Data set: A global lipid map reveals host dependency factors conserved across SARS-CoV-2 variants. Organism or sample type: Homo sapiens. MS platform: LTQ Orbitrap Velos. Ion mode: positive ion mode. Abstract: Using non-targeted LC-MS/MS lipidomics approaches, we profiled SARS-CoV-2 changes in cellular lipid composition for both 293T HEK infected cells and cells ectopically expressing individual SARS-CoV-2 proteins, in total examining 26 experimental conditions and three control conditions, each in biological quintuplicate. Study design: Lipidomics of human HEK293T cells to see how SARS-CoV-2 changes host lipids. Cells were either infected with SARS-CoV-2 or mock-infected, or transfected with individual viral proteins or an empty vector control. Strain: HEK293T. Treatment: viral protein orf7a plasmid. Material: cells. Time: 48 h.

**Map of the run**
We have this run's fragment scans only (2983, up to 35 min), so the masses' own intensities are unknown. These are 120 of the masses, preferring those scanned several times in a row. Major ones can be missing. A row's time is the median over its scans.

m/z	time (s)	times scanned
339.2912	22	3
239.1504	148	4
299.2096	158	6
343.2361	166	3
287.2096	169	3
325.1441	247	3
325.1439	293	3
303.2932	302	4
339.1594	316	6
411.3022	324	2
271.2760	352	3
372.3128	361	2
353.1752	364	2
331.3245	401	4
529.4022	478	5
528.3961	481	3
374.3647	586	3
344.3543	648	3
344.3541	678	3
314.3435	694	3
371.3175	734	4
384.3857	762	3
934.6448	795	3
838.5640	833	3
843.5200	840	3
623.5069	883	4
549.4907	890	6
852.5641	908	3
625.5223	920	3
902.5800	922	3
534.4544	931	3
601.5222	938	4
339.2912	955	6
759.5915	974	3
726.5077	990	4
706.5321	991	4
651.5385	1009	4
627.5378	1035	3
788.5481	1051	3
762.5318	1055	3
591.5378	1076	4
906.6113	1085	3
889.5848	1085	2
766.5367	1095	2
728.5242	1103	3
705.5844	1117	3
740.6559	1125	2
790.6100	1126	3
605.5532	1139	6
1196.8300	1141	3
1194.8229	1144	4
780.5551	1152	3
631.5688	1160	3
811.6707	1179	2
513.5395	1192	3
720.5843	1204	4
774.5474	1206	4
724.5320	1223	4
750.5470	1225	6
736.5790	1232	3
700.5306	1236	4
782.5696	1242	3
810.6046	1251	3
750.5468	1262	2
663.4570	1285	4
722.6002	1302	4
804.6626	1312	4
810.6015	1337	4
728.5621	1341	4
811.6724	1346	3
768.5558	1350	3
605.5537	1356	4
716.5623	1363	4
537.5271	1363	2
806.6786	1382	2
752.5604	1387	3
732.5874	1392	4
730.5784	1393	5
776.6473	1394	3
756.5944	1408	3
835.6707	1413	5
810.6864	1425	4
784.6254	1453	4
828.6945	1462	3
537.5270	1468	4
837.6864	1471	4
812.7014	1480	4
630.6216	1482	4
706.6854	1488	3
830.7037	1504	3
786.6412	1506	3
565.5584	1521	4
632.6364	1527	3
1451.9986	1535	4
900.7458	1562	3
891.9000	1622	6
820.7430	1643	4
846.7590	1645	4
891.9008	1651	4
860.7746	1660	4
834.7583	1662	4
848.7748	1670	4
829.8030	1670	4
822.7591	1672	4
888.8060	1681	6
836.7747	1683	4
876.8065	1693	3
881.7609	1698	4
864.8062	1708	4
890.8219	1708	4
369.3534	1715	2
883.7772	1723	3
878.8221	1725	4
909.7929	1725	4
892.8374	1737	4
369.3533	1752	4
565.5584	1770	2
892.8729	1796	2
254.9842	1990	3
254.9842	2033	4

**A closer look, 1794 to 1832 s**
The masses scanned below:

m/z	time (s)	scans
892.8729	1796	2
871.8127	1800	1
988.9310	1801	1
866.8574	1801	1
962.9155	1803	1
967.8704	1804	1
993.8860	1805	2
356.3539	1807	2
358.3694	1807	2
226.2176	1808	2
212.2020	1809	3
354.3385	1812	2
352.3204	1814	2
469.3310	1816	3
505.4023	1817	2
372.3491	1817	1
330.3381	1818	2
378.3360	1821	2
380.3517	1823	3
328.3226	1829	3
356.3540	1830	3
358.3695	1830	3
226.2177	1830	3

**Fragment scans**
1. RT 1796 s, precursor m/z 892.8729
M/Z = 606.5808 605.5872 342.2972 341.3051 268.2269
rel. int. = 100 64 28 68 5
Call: Best ion formula, uncertain: C57H114NO5+. A better scan would help confirm this.

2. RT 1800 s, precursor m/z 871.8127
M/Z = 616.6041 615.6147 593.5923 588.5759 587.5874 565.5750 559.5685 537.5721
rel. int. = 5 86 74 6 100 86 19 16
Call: Best ion formula, uncertain: C55H108NaO5+. This ion alone may not settle the call.

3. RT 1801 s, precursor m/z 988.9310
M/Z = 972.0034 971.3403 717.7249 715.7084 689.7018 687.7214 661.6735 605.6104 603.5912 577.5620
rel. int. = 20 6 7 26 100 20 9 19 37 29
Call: Best ion formula, uncertain: C63H122NO6+.

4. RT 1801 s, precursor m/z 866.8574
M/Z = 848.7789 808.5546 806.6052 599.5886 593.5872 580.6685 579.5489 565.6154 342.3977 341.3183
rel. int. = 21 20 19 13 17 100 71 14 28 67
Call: Best ion formula, uncertain: C55H112NO5+.

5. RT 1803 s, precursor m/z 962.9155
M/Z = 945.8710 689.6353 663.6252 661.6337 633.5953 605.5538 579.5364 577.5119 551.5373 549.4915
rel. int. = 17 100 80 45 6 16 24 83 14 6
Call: Composition C61H120NO6+; not identified further. A better scan would help confirm this.

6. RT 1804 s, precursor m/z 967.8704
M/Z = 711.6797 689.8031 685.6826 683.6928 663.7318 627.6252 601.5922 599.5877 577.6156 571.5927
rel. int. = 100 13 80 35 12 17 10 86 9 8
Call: Composition C61H116NaO6+; not identified further. This ion alone may not settle the call.

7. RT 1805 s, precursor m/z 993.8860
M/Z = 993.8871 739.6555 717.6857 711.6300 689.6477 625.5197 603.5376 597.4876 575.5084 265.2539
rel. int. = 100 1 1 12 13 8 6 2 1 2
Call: Best ion formula, uncertain: C63H118NaO6+.
Peak formulas, by exact mass:
- m/z 993.8871 C63H118NaO6+ (precursor)
- m/z 711.6300 C45H84NaO4+
- m/z 625.5197 C39H70NaO4+
- m/z 597.4876 C37H66NaO4+
- m/z 575.5084 C37H67O4+
- m/z 265.2539 C18H33O+

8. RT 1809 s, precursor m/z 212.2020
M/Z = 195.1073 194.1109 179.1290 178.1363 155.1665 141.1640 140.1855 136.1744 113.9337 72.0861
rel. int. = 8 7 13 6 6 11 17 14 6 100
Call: Best ion formula, uncertain: C13H26NO+. Some main peaks are unassigned, so the spectrum may be mixed.

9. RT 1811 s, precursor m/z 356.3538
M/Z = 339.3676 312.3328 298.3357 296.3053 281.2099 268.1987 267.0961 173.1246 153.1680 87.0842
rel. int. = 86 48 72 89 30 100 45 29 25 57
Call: Best ion formula, uncertain: C22H46NO2+. Some main peaks are unassigned, so the spectrum may be mixed.

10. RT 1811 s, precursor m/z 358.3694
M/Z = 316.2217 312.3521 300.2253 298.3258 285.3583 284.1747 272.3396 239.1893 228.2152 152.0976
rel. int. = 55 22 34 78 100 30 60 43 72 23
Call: Best ion formula, uncertain: C22H48NO2+.

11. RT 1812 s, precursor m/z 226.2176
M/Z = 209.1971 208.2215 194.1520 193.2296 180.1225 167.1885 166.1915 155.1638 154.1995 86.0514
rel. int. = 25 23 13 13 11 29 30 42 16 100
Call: Best ion formula, uncertain: C14H28NO+. A better scan would help confirm this. Some main peaks are unassigned, so the spectrum may be mixed.

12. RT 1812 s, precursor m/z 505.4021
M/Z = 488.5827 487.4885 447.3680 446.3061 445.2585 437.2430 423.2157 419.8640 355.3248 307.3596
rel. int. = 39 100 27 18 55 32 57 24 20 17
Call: Best ion formula, uncertain: C30H53N2O4+. A better scan would help confirm this. Some main peaks are unassigned, so the spectrum may be mixed.

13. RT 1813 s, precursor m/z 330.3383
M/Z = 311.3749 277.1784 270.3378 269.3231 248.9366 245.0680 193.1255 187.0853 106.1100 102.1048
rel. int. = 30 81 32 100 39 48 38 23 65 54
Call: Composition C20H44NO2+; not identified further. Some main peaks are unassigned, so the spectrum may be mixed.

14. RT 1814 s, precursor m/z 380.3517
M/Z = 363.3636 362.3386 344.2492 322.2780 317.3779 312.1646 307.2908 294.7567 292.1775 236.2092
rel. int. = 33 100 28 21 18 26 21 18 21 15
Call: Best ion formula, uncertain: C22H47NNaO2+. This ion alone may not settle the call.

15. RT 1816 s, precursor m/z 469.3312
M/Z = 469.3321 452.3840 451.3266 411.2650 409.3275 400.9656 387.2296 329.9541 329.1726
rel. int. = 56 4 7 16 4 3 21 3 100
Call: Best ion formula, uncertain: C28H46NaO4+.

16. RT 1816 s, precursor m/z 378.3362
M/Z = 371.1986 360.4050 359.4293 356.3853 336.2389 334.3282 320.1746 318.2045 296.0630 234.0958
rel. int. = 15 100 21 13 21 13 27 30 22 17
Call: Best ion formula, uncertain: C22H45NNaO2+. This ion alone may not settle the call. Some main peaks are unassigned, so the spectrum may be mixed.

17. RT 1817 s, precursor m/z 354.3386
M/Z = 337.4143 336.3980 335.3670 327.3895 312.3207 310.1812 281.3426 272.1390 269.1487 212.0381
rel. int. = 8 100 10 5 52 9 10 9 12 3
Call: Best ion formula, uncertain: C22H44NO2+. Some main peaks are unassigned, so the spectrum may be mixed.

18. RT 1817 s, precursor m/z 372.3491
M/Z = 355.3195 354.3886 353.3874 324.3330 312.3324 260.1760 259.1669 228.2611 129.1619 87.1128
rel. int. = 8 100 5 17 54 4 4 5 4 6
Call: Best ion formula, uncertain: C22H46NO3+. Some main peaks are unassigned, so the spectrum may be mixed.

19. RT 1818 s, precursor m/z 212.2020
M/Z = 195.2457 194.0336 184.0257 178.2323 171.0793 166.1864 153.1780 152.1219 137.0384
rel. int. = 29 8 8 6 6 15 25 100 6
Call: Best ion formula, uncertain: C13H26NO+. Some main peaks are unassigned, so the spectrum may be mixed.

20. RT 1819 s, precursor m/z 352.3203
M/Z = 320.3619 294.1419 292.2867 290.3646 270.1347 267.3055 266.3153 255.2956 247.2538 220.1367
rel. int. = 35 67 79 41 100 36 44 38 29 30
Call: Best ion formula, uncertain: C20H43NNaO2+. This ion alone may not settle the call. Some main peaks are unassigned, so the spectrum may be mixed.

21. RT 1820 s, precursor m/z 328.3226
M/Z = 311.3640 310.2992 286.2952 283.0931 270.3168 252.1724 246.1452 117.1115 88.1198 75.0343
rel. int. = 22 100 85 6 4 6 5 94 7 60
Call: Best ion formula, uncertain: C20H42NO2+. Some main peaks are unassigned, so the spectrum may be mixed.

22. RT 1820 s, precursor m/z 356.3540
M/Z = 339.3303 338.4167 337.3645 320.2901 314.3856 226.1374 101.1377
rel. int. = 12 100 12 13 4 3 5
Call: Composition C22H46NO2+; not identified further. A better scan would help confirm this. Some main peaks are unassigned, so the spectrum may be mixed.

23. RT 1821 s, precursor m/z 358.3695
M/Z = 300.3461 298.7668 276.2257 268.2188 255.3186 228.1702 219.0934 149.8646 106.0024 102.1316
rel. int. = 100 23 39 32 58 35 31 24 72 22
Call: Best ion formula, uncertain: C22H48NO2+. A better scan would help confirm this.

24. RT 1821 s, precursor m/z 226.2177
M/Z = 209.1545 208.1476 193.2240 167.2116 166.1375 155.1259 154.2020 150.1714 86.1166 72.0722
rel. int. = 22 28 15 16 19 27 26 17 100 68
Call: Best ion formula, uncertain: C14H28NO+. A better scan would help confirm this. Some main peaks are unassigned, so the spectrum may be mixed.

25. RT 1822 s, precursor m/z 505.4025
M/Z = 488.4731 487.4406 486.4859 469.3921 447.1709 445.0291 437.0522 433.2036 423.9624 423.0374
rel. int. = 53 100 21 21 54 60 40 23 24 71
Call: Best ion formula, uncertain: C30H53N2O4+. A better scan would help confirm this. Some main peaks are unassigned, so the spectrum may be mixed.

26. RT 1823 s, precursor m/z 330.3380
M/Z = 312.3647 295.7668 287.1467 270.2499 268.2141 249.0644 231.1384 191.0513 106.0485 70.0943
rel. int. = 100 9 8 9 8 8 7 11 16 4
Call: Best ion formula, uncertain: C20H44NO2+. Some main peaks are unassigned, so the spectrum may be mixed.

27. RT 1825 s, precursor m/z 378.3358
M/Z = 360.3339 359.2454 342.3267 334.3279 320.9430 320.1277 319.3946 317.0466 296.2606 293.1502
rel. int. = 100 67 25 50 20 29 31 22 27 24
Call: Best ion formula, uncertain: C22H45NNaO2+. This ion alone may not settle the call. Some main peaks are unassigned, so the spectrum may be mixed.

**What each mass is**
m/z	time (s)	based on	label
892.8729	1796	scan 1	tentatively C57H114NO5+
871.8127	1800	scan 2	tentatively C55H108NaO5+
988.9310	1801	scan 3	tentatively C63H122NO6+
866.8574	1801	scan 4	tentatively C55H112NO5+
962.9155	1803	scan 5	probably C61H120NO6+
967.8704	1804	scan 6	probably C61H116NaO6+
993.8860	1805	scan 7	tentatively C63H118NaO6+
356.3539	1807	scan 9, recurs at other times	tentatively C22H46NO2+ (the spectrum may be mixed) (perhaps background, or a peak's tail)
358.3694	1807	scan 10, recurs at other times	tentatively C22H48NO2+ (perhaps background, or a peak's tail)
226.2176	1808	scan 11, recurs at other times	tentatively C14H28NO+ (the spectrum may be mixed) (perhaps background, or a peak's tail)
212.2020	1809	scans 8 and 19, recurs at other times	tentatively C13H26NO+ (the spectrum may be mixed) (perhaps background, or a peak's tail)
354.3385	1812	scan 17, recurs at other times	tentatively C22H44NO2+ (the spectrum may be mixed) (perhaps background, or a peak's tail)
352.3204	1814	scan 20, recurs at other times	tentatively C20H43NNaO2+ (the spectrum may be mixed) (perhaps background, or a peak's tail)
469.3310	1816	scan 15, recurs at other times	tentatively C28H46NaO4+ (perhaps background, or a peak's tail)
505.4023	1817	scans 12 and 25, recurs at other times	tentatively C30H53N2O4+ (the spectrum may be mixed) (perhaps background, or a peak's tail)
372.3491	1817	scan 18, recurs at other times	tentatively C22H46NO3+ (the spectrum may be mixed) (perhaps background, or a peak's tail)
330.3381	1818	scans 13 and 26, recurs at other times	probably C20H44NO2+ (the spectrum may be mixed) (perhaps background, or a peak's tail)
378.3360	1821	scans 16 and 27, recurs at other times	tentatively C22H45NNaO2+ (the spectrum may be mixed) (perhaps background, or a peak's tail)
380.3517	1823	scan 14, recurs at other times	tentatively C22H47NNaO2+ (perhaps background, or a peak's tail)
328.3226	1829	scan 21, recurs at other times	tentatively C20H42NO2+ (the spectrum may be mixed) (perhaps background, or a peak's tail)
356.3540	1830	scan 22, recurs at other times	probably C22H46NO2+ (the spectrum may be mixed) (perhaps background, or a peak's tail)
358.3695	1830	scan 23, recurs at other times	tentatively C22H48NO2+ (perhaps background, or a peak's tail)
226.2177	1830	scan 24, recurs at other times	tentatively C14H28NO+ (the spectrum may be mixed) (perhaps background, or a peak's tail)